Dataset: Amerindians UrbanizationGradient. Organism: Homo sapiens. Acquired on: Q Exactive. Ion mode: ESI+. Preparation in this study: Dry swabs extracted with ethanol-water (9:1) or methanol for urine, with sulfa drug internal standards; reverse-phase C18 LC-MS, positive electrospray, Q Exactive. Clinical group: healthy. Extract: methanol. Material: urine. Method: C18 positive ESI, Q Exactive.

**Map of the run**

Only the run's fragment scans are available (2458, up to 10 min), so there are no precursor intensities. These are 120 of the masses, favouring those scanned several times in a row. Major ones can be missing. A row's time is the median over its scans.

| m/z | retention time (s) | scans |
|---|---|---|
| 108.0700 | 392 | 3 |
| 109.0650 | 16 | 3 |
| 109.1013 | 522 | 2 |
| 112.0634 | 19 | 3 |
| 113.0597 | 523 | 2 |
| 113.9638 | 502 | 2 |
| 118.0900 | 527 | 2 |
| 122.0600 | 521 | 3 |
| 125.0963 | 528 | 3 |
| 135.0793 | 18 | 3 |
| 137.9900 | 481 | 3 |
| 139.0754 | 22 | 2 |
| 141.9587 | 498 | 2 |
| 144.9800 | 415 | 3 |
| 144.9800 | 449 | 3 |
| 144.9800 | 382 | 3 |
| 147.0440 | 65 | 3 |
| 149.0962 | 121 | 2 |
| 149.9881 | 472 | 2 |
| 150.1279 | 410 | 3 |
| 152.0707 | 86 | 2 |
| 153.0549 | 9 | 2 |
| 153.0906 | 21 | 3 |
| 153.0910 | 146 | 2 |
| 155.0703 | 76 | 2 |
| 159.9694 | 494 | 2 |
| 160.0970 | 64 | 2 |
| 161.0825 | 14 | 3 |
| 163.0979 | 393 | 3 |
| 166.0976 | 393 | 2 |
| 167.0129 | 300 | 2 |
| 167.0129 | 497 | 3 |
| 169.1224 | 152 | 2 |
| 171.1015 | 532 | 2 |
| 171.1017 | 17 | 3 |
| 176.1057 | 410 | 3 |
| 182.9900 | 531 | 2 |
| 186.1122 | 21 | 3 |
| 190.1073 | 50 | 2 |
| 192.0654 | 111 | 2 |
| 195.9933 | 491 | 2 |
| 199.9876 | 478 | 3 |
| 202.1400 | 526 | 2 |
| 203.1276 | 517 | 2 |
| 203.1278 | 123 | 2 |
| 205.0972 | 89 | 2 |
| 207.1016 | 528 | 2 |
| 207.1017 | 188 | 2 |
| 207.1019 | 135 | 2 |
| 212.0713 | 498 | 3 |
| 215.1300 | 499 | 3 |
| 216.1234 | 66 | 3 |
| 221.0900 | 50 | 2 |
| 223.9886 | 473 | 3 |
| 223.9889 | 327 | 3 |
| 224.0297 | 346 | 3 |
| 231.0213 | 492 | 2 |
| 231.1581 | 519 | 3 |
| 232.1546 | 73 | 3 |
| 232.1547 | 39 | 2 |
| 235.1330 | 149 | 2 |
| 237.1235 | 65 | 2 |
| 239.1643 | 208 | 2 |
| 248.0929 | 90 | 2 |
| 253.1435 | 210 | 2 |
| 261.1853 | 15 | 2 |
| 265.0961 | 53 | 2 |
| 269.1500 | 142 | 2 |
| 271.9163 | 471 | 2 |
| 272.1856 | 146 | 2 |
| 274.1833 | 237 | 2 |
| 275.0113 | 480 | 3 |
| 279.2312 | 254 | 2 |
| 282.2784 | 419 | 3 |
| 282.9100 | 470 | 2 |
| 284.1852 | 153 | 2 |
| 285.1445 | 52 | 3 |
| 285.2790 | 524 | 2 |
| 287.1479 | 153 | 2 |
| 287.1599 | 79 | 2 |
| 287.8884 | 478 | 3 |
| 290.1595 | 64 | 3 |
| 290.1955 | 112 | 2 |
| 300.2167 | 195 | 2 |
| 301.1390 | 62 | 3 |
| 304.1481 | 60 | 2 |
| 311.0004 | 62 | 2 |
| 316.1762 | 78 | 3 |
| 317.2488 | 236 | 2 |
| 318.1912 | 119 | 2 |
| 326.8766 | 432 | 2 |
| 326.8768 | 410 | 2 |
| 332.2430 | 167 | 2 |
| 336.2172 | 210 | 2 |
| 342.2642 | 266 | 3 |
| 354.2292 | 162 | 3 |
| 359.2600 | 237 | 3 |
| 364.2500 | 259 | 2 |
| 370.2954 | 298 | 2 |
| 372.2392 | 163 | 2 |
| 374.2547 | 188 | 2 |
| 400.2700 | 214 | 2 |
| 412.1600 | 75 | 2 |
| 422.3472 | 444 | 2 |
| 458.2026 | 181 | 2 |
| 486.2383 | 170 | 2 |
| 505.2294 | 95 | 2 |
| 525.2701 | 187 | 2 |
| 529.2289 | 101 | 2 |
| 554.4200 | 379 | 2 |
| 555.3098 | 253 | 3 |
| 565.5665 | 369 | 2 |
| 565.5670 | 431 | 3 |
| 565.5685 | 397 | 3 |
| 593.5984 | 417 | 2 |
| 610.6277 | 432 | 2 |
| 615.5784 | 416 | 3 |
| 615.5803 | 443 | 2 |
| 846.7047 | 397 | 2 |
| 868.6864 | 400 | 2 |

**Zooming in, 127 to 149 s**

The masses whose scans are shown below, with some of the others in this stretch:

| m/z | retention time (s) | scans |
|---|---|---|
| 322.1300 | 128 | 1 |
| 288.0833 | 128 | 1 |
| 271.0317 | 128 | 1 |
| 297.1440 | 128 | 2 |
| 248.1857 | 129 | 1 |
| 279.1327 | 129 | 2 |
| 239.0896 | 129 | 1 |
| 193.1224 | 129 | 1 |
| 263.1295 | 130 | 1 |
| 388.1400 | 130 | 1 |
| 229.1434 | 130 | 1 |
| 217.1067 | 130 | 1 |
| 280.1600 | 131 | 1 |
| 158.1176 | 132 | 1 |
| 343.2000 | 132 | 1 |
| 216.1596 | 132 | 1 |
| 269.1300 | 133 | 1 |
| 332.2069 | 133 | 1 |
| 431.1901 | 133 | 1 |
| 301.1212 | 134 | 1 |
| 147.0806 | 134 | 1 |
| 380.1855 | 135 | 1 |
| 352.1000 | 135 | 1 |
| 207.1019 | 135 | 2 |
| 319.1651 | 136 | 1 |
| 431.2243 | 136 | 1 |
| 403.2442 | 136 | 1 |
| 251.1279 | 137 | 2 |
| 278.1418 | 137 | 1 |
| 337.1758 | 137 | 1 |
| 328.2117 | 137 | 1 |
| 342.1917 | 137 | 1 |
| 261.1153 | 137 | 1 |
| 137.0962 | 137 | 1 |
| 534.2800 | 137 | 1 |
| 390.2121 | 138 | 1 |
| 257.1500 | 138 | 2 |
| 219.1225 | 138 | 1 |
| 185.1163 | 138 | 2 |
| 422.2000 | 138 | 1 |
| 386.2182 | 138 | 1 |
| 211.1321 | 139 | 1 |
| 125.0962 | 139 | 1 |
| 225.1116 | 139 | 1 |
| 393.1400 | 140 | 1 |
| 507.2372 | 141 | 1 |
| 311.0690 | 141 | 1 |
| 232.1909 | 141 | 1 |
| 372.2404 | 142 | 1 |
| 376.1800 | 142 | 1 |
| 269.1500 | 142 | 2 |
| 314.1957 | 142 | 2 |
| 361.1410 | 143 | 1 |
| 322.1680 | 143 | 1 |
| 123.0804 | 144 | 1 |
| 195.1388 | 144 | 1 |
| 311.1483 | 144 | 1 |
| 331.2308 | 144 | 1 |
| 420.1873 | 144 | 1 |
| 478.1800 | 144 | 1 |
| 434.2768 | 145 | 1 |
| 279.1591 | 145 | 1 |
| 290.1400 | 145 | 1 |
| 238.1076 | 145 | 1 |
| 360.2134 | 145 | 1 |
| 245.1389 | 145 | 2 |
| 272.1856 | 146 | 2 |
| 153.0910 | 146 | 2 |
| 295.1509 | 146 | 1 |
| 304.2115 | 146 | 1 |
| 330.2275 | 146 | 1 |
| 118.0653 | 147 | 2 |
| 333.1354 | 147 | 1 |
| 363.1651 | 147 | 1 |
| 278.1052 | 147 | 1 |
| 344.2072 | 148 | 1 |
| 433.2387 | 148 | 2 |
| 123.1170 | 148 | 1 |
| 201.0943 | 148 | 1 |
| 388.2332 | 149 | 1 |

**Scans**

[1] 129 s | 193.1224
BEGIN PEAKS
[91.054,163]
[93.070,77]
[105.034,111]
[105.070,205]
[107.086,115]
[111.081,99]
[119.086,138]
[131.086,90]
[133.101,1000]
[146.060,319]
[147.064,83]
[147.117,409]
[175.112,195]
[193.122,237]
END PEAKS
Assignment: [M+H-H2O]+ of C12H18O3; probably Jasmonic acid, CCC=CCC1C(=O)CCC1CC(=O)O or a near isomer. (p = 0.79).
Possible structures for C12H18O3 [M+H-H2O]+ (probability): 0.37 Jasmonic acid, CCC=CCC1C(=O)CCC1CC(=O)O; 0.63 other
Peaks: 193.122 C12H17O2+ precursor; 175.112 C12H15O+; 147.117 C11H15+; 133.101 C10H13+; 131.086 C10H11+; 119.086 C9H11+; 111.081 C7H11O+; 107.086 C8H11+; 105.070 C8H9+; 105.034 C7H5O+; 93.070 C7H9+; 91.054 C7H7+

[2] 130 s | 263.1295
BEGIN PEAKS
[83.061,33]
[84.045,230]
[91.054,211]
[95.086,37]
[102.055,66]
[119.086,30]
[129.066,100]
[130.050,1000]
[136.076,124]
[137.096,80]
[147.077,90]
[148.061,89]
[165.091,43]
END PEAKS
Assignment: Low-mass fragments fit 91.054 C7H7+. Commonly read as 91.054 (benzyl or tropylium), though other structures fit.

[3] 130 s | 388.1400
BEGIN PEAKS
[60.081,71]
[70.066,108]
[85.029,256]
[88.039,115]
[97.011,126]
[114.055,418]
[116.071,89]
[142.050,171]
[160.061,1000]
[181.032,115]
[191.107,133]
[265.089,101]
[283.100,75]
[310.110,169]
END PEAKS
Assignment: Likely formula C17H25NO7S ([M+H]+, ion C17H26NO7S+). (p = 0.88). Likely class: Carboxylic acids and derivatives.
Peaks: 310.110 C15H20NO4S+; 283.100 C14H19O4S+; 265.089 C14H17O3S+; 191.107 C12H15O2+; 181.032 C9H9O2S+; 160.061 C6H10NO4+; 142.050 C6H8NO3+; 116.071 C5H10NO2+; 114.055 C5H8NO2+; 97.011 C5H5S+; 88.039 C3H6NO2+; 85.029 C4H5O2+; 70.066 C4H8N+; 60.081 C3H10N+

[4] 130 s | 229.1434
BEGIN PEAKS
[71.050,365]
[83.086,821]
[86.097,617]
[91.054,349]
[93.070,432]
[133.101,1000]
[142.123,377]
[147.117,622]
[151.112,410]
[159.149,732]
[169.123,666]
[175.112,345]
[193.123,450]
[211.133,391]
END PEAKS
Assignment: Mass differences fit H2O to 211.133, 2 H2O to 193.123, C2H4O2 to 169.123, C6H10O4 to 83.086. Low-mass fragments fit 93.070 C7H9+, 86.097 C5H12N+, 83.086 C6H11+, 71.050 C4H7O+. Commonly read as 86.097 (leucine or isoleucine immonium), though other structures fit.

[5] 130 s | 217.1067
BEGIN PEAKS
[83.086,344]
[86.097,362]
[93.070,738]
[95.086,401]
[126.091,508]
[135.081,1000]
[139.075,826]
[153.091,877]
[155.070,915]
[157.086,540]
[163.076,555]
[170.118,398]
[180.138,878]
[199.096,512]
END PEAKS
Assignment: Mass differences fit H2O to 199.096, 3 H2O to 163.076, C2H4O2 to 157.086, CH2O2 + H2O to 153.091. Low-mass fragments fit 157.086 C8H13O3+, 95.086 C7H11+, 93.070 C7H9+, 86.097 C5H12N+, 83.086 C6H11+. Commonly read as 86.097 (leucine or isoleucine immonium), though other structures fit.

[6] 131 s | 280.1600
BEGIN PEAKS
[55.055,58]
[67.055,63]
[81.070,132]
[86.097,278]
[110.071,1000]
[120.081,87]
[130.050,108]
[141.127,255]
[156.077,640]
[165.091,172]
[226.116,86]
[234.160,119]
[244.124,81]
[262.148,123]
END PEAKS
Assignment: Low-mass fragments fit 67.055 C5H7+, 55.055 C4H7+.

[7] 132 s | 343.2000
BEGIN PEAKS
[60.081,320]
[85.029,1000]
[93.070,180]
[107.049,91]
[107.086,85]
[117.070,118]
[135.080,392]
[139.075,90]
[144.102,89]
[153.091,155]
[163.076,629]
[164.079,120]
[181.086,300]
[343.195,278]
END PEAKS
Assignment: Ion formula probably C18H28N2NaO3+. This ion alone may not settle the call. (p = 0.57).
Peaks: 181.086 C10H13O3+; 163.076 C10H11O2+; 153.091 C9H13O2+; 144.102 C7H14NO2+; 139.075 C8H11O2+; 135.080 C9H11O+; 117.070 C9H9+; 107.086 C8H11+; 107.049 C7H7O+; 93.070 C7H9+; 85.029 C4H5O2+; 60.081 C3H10N+

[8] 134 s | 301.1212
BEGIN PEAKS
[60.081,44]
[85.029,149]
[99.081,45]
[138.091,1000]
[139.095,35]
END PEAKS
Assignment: Likely formula C13H20N2O4S ([M+H]+, ion C13H21N2O4S+). (p = 0.83). Likely class: Carboxylic acids and derivatives.
Peaks: 138.091 C8H12NO+; 99.081 C6H11O+; 85.029 C4H5O2+; 60.081 C3H10N+

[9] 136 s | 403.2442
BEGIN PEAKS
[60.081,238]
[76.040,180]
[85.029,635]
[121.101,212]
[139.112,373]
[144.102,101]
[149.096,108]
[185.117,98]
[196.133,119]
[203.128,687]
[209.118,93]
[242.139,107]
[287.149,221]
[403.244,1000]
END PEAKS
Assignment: Ion formula probably C19H35N2O7+. (p = 0.59).
Peaks: 403.244 C19H35N2O7+ precursor; 287.149 C14H23O6+; 242.139 C12H20NO4+; 209.118 C12H17O3+; 203.128 C10H19O4+; 196.133 C11H18NO2+; 185.117 C10H17O3+; 149.096 C10H13O+; 144.102 C7H14NO2+; 139.112 C9H15O+; 121.101 C9H13+; 85.029 C4H5O2+; 76.040 C2H6NO2+; 60.081 C3H10N+

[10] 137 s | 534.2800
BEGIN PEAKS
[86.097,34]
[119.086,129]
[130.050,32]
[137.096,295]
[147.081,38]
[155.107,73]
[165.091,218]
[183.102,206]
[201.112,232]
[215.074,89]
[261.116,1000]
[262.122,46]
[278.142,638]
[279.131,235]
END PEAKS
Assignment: Low-mass fragments fit 119.086 C9H11+. Ranked ion formulas (unconfirmed): C29H45NO4PS+ 0.09.

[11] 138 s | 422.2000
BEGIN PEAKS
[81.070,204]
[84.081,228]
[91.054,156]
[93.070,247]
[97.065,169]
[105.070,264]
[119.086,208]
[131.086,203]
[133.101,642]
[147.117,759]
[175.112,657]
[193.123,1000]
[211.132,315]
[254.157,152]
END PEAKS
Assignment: Ion formula probably C18H32NO10+. (p = 0.59).
Peaks: 211.132 C12H19O3+; 193.123 C12H17O2+; 175.112 C12H15O+; 147.117 C11H15+; 133.101 C10H13+; 131.086 C10H11+; 119.086 C9H11+; 105.070 C8H9+; 97.065 C6H9O+; 93.070 C7H9+; 91.054 C7H7+; 81.070 C6H9+

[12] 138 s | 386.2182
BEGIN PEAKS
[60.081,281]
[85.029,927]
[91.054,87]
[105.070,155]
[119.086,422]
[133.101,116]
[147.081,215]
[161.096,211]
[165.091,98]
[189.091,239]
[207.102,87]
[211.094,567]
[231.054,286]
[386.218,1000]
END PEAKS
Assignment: Likely formula C19H31NO7 ([M+H]+, ion C19H32NO7+). (p = 0.84).
Peaks: 386.218 C19H32NO7+ precursor; 207.102 C12H15O3+; 189.091 C12H13O2+; 165.091 C10H13O2+; 161.096 C11H13O+; 147.081 C10H11O+; 133.101 C10H13+; 119.086 C9H11+; 105.070 C8H9+; 91.054 C7H7+; 85.029 C4H5O2+; 60.081 C3H10N+

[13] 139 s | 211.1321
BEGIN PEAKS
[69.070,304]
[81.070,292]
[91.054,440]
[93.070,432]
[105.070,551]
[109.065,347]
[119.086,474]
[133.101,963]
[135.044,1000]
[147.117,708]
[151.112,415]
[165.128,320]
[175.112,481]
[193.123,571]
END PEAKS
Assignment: The ion is C12H19O3+. A better scan would help confirm this. (p = 0.98).
Peaks: 193.123 C12H17O2+; 175.112 C12H15O+; 165.128 C11H17O+; 151.112 C10H15O+; 147.117 C11H15+; 133.101 C10H13+; 119.086 C9H11+; 109.065 C7H9O+; 105.070 C8H9+; 93.070 C7H9+; 91.054 C7H7+; 81.070 C6H9+; 69.070 C5H9+

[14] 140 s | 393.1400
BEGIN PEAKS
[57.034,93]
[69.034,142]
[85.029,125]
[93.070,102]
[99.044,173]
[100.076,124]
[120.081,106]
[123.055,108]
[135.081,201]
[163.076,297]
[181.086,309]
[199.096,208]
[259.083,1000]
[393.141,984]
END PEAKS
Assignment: Likely formula C17H20N4O7 ([M+H]+, ion C17H21N4O7+). (p = 0.78). Likely class: Pteridines and derivatives.
Possible structures for C17H20N4O7 [M+H]+ (probability): 0.06 Cc1cc2nc3c(=O)[nH]c(=O)nc-3n(CC(O)C(O)C(O)CO)c2cc1CO; 0.05 Riboflavol, Cc1cc2nc3c(=O)n(O)c(=O)nc-3n(CC(O)C(O)C(O)CO)c2cc1C; 0.03 Cc1cc2c(nc3c(=O)[nH]c(=O)nc-3n2CC(O)C(O)C(O)CO)c(O)c1C (in silico); 0.86 other
Peaks: 393.141 C17H21N4O7+ precursor; 199.096 C10H15O4+; 181.086 C10H13O3+; 163.076 C10H11O2+; 135.081 C9H11O+; 123.055 C6H7N2O+; 120.081 C8H10N+; 100.076 C5H10NO+; 99.044 C5H7O2+; 93.070 C7H9+; 85.029 C4H5O2+; 69.034 C4H5O+; 57.034 C3H5O+

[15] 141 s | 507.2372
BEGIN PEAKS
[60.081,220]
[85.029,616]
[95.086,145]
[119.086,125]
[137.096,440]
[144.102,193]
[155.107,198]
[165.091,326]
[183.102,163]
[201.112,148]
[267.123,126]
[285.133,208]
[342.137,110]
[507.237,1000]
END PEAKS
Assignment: Low-mass fragments fit 119.086 C9H11+, 95.086 C7H11+, 85.029 C4H5O2+, 60.081 C3H10N+. Commonly read as 85.029 (the acylcarnitine marker), though other structures fit. Ranked ion formulas (unconfirmed): C22H39N2O9S+ 0.09.

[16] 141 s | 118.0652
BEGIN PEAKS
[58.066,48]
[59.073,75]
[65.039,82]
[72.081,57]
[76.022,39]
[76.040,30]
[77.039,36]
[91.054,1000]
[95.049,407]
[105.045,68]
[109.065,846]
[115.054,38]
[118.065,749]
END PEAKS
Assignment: The ion is C8H8N+.

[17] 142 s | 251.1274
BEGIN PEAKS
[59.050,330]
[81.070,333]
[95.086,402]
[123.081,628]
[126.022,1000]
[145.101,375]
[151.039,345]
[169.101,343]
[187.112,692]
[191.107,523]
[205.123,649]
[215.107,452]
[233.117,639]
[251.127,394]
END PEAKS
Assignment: Mass differences fit H2O to 233.117, CH2O2 to 205.123, C2H4O2 to 191.107, CH2O2 + H2O to 187.112. Low-mass fragments fit 145.101 C11H13+, 95.086 C7H11+, 81.070 C6H9+, 59.050 C3H7O+.

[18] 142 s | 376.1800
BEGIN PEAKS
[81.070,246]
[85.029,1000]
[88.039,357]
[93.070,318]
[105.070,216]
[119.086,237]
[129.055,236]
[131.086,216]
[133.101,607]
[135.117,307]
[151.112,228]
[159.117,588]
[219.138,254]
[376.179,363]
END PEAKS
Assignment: Ion formula probably C17H30NO6S+. A better scan would help confirm this. (p = 0.75).
Peaks: 376.179 C17H30NO6S+ precursor; 219.138 C14H19O2+; 159.117 C12H15+; 151.112 C10H15O+; 135.117 C10H15+; 133.101 C10H13+; 131.086 C10H11+; 129.055 C6H9O3+; 119.086 C9H11+; 105.070 C8H9+; 93.070 C7H9+; 88.039 C3H6NO2+; 85.029 C4H5O2+; 81.070 C6H9+

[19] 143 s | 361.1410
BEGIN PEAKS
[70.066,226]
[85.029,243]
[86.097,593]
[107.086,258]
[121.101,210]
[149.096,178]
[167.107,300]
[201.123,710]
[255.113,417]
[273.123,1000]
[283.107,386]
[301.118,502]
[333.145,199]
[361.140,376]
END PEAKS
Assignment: Likely formula C15H21NO6S ([M+NH4]+, ion C15H25N2O6S+). A better scan would help confirm this. (p = 0.80).
Peaks: 361.140 C15H25N2O6S+ precursor; 273.123 C15H17N2O3+; 255.113 C15H15N2O2+; 201.123 C9H17N2O3+; 167.107 C10H15O2+; 149.096 C10H13O+; 121.101 C9H13+; 107.086 C8H11+; 86.097 C5H12N+; 85.029 C4H5O2+; 70.066 C4H8N+

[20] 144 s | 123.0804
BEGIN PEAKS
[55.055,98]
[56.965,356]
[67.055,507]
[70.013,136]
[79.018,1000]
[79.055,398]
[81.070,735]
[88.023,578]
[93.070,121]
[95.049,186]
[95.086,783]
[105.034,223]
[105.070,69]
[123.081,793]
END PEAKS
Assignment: Likely formula C8H10O ([M+H]+, ion C8H11O+). (p = 0.85).
Peaks: 123.081 C8H11O+ precursor; 105.070 C8H9+; 95.086 C7H11+; 95.049 C6H7O+; 93.070 C7H9+; 81.070 C6H9+; 79.055 C6H7+; 79.018 C5H3O+; 67.055 C5H7+; 55.055 C4H7+

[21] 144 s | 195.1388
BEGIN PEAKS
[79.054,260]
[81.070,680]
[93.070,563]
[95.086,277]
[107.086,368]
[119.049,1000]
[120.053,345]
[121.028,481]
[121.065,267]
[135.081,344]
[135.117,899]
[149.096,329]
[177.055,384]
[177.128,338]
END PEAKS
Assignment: The ion is C12H19O2+. (p = 1.00).
Peaks: 177.128 C12H17O+; 149.096 C10H13O+; 135.117 C10H15+; 135.081 C9H11O+; 121.065 C8H9O+; 107.086 C8H11+; 95.086 C7H11+; 93.070 C7H9+; 81.070 C6H9+; 79.054 C6H7+

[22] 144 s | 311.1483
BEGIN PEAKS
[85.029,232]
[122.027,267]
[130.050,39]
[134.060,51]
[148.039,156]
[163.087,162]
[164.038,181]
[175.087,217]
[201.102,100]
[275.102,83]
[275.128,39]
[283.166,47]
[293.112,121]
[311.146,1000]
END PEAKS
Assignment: Mass differences fit 2 H2O to 275.128. Low-mass fragments fit 130.050 C5H8NO3+, 85.029 C4H5O2+.

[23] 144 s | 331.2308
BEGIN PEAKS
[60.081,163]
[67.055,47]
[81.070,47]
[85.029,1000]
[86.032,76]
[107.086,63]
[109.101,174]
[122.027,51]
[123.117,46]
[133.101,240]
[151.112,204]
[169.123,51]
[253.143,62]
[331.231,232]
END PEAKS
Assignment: Likely the lipid CAR 10:1;O (C17H31NO5, [M+H]+). The selected precursor is its M+1 isotope peak. (p = 0.71)

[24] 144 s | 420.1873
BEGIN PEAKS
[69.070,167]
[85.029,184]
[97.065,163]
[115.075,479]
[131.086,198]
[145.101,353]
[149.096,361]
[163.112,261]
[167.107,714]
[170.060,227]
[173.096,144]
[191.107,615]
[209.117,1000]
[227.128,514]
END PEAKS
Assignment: The ion is C18H30NO10+. A better scan would help confirm this. (p = 0.95).
Peaks: 227.128 C12H19O4+; 209.117 C12H17O3+; 191.107 C12H15O2+; 173.096 C12H13O+; 170.060 C11H8NO+; 167.107 C10H15O2+; 163.112 C11H15O+; 149.096 C10H13O+; 145.101 C11H13+; 131.086 C10H11+; 115.075 C6H11O2+; 97.065 C6H9O+; 85.029 C4H5O2+; 69.070 C5H9+

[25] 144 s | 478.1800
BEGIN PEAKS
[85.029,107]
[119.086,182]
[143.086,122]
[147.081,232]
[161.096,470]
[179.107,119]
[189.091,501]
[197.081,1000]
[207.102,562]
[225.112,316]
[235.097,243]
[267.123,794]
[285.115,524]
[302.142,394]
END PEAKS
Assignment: Low-mass fragments fit 143.086 C11H11+, 119.086 C9H11+, 85.029 C4H5O2+.

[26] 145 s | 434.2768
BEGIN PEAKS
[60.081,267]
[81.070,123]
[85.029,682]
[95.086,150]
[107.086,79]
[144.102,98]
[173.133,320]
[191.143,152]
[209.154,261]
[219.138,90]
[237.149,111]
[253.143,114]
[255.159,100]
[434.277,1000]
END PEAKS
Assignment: Low-mass fragments fit 173.133 C13H17+, 107.086 C8H11+, 95.086 C7H11+, 85.029 C4H5O2+, 81.070 C6H9+, 60.081 C3H10N+. Commonly read as 85.029 (the acylcarnitine marker), though other structures fit. Ranked ion formulas (unconfirmed): C21H40NO8+ 0.11.

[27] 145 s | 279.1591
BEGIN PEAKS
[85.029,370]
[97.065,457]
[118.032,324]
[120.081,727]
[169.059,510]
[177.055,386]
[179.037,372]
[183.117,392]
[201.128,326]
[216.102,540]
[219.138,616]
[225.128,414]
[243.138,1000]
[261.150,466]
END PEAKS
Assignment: Mass differences fit H2O to 261.150, 2 H2O to 243.138, 3 H2O to 225.128, C2H4O2 to 219.138. Low-mass fragments fit 120.081 C8H10N+, 85.029 C4H5O2+. Commonly read as 120.081 (phenylalanine immonium), though other structures fit.

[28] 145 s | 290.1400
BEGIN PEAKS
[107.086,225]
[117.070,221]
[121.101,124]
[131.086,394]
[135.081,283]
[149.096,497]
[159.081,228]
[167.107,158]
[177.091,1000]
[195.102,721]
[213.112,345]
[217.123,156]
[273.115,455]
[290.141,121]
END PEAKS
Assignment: Ranked ion formulas (unconfirmed): C16H20NO4+ 0.57. If right, neutral C16H16O4, [M+NH4]+. Under C16H20NO4+: assigned ions: 217.123 C14H17O2+, 213.112 C11H17O4+, 195.102 C11H15O3+, 177.091 C11H13O2+, 167.107 C10H15O2+, 159.081 C11H11O+, 149.096 C10H13O+, 135.081 C9H11O+, 131.086 C10H11+, 121.101 C9H13+, 117.070 C9H9+, 107.086 C8H11+.

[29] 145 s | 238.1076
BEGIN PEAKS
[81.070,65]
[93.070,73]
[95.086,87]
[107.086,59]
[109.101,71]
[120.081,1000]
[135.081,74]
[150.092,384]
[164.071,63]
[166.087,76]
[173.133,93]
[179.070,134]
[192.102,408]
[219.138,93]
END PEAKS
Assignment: Likely formula C12H15NO4 ([M+H]+, ion C12H16NO4+). (p = 0.96). Likely class: Carboxylic acids and derivatives.
Possible structures for C12H15NO4 [M+H]+ (probability): 0.21 N-lactoyl-phenylalanine, CC(O)C(=O)NC(Cc1ccccc1)C(=O)O; 0.79 other
Peaks: 192.102 C11H14NO2+; 179.070 C10H11O3+; 166.087 C9H12NO2+; 164.071 C9H10NO2+; 150.092 C9H12NO+; 135.081 C9H11O+; 120.081 C8H10N+; 109.101 C8H13+; 107.086 C8H11+; 95.086 C7H11+; 93.070 C7H9+; 81.070 C6H9+

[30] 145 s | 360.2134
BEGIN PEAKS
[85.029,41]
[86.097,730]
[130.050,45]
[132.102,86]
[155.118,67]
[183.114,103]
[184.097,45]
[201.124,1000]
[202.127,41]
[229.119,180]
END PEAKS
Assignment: Tentatively Asp-Ile-Ile, CCC(C)C(NC(=O)C(NC(=O)C(N)CC(=O)O)C(C)CC)C(=O)O or a related isomer (C16H29N3O6, [M+H]+). (p = 0.51).
Peaks: 229.119 C10H17N2O4+; 201.124 C9H17N2O3+; 184.097 C9H14NO3+; 183.114 C9H15N2O2+; 155.118 C8H15N2O+; 132.102 C6H14NO2+; 130.050 C5H8NO3+; 86.097 C5H12N+; 85.029 C4H5O2+

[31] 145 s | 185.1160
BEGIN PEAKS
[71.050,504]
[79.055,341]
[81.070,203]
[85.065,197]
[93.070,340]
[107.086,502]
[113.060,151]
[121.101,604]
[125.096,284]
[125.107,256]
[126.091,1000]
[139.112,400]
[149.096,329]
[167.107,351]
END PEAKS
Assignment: The ion is C10H17O3+. (p = 0.91).
Peaks: 167.107 C10H15O2+; 149.096 C10H13O+; 139.112 C9H15O+; 125.096 C8H13O+; 121.101 C9H13+; 113.060 C6H9O2+; 107.086 C8H11+; 93.070 C7H9+; 85.065 C5H9O+; 81.070 C6H9+; 79.055 C6H7+; 71.050 C4H7O+

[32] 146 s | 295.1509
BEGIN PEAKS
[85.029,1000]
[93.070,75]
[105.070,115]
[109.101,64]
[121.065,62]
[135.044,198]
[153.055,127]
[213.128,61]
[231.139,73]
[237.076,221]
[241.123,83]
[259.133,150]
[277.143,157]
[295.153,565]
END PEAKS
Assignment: Ion formula probably C14H24NaO5+. This ion alone may not settle the call. (p = 0.67).
Peaks: 295.153 C14H24NaO5+ precursor; 153.055 C8H9O3+; 135.044 C8H7O2+; 121.065 C8H9O+; 109.101 C8H13+; 105.070 C8H9+; 93.070 C7H9+; 85.029 C4H5O2+

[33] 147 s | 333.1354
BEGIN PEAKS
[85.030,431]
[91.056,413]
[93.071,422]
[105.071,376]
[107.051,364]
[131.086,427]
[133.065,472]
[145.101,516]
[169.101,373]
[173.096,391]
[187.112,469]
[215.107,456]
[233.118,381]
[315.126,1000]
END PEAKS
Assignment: Mass differences fit H2O to 315.126. Low-mass fragments fit 169.101 C13H13+, 145.101 C11H13+, 131.086 C10H11+.

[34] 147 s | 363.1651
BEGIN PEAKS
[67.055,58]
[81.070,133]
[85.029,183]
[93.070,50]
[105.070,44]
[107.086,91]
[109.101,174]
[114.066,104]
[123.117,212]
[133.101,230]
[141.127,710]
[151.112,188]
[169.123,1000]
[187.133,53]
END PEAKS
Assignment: Likely formula C16H26O9 ([M+H]+, ion C16H27O9+). (p = 0.85).
Peaks: 187.133 C10H19O3+; 169.123 C10H17O2+; 151.112 C10H15O+; 141.127 C9H17O+; 133.101 C10H13+; 123.117 C9H15+; 109.101 C8H13+; 107.086 C8H11+; 105.070 C8H9+; 93.070 C7H9+; 85.029 C4H5O2+; 81.070 C6H9+; 67.055 C5H7+

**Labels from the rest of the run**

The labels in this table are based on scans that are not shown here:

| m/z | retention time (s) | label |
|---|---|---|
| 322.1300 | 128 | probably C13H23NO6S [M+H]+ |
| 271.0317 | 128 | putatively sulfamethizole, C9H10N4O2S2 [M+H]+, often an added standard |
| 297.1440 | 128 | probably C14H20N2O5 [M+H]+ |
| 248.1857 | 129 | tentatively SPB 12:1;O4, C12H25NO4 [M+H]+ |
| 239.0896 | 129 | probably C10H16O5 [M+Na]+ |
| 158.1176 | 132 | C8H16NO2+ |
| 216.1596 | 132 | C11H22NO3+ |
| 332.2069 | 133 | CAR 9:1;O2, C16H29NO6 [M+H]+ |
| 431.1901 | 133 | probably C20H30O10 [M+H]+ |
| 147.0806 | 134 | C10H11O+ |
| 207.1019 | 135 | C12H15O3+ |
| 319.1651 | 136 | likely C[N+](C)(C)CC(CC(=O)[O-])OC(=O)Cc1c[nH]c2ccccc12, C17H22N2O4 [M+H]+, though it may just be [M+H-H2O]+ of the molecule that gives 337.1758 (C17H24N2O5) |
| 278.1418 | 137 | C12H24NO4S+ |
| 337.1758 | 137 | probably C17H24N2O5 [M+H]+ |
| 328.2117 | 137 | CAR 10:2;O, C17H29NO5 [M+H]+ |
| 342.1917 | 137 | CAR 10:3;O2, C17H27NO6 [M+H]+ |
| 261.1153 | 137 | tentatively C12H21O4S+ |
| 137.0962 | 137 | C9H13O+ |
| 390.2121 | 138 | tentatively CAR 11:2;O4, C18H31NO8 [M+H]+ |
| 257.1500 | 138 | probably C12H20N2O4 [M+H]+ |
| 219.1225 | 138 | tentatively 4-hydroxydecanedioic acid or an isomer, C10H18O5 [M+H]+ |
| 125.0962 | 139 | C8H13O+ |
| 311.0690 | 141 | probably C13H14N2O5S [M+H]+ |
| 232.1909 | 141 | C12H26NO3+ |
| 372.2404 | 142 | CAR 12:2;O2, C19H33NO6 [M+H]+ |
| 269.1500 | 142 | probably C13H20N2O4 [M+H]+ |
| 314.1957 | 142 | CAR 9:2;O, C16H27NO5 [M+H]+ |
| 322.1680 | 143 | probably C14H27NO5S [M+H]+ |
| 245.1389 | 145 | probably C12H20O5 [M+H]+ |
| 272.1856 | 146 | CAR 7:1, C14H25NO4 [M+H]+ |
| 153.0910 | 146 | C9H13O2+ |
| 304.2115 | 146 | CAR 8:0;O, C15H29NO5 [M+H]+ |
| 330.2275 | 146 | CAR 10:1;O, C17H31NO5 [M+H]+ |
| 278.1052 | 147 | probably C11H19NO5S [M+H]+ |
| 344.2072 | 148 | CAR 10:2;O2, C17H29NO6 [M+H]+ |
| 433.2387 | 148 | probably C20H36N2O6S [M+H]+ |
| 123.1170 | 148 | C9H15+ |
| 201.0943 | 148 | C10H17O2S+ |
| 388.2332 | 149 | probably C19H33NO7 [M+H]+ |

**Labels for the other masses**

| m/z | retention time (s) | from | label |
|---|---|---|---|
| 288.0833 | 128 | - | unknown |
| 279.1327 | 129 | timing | probably [M+H-H2O]+ of the molecule that gives 297.1440 (C14H20N2O5) |
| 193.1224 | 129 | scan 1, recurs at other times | likely Jasmonic acid or an isomer, C12H18O3 [M+H-H2O]+ (perhaps background, or a peak's tail) |
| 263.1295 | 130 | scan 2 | unknown |
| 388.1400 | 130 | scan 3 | probably C17H25NO7S [M+H]+ |
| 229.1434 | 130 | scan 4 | unknown |
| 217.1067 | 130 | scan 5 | unknown |
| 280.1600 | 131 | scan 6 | unknown |
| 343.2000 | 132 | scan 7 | tentatively C18H28N2NaO3+ |
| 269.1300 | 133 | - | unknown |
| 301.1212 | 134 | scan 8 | probably C13H20N2O4S [M+H]+ |
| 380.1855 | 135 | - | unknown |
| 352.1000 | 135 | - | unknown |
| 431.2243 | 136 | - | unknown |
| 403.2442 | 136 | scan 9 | tentatively C19H35N2O7+ |
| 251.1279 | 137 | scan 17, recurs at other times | unknown (perhaps background, or a peak's tail) |
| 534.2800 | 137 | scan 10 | unknown |
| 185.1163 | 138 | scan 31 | C10H17O3+ |
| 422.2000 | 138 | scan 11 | tentatively C18H32NO10+ |
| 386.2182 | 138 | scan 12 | probably C19H31NO7 [M+H]+ |
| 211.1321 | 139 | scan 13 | probably C12H19O3+ |
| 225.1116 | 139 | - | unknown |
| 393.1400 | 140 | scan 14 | probably C17H20N4O7 [M+H]+ |
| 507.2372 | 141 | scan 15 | unknown |
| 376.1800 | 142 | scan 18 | tentatively C17H30NO6S+ |
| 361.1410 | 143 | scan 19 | probably C15H21NO6S [M+NH4]+ |
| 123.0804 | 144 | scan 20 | probably C8H10O [M+H]+ |
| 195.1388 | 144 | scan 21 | C12H19O2+ |
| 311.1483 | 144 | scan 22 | unknown |
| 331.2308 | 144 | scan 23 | perhaps an isotope peak of C17H32NO5+ |
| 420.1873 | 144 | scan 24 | probably C18H30NO10+ |
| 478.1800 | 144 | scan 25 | unknown |
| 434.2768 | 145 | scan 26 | unknown |
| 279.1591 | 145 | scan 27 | unknown |
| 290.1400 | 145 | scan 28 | unknown |
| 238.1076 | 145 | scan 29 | probably C12H15NO4 [M+H]+ |
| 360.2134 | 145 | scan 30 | tentatively Asp-Ile-Ile or an isomer, C16H29N3O6 [M+H]+ |
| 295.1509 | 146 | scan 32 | tentatively C14H24NaO5+ |
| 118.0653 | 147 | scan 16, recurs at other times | probably C8H8N+ (perhaps background, or a peak's tail) |
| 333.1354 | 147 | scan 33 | unknown |
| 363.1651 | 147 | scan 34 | probably C16H26O9 [M+H]+ |

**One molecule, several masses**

- At 128 s, 2 masses probably come from one molecule, C14H20N2O5: 297.1440 [M+H]+ and 279.1327 [M+H-H2O]+.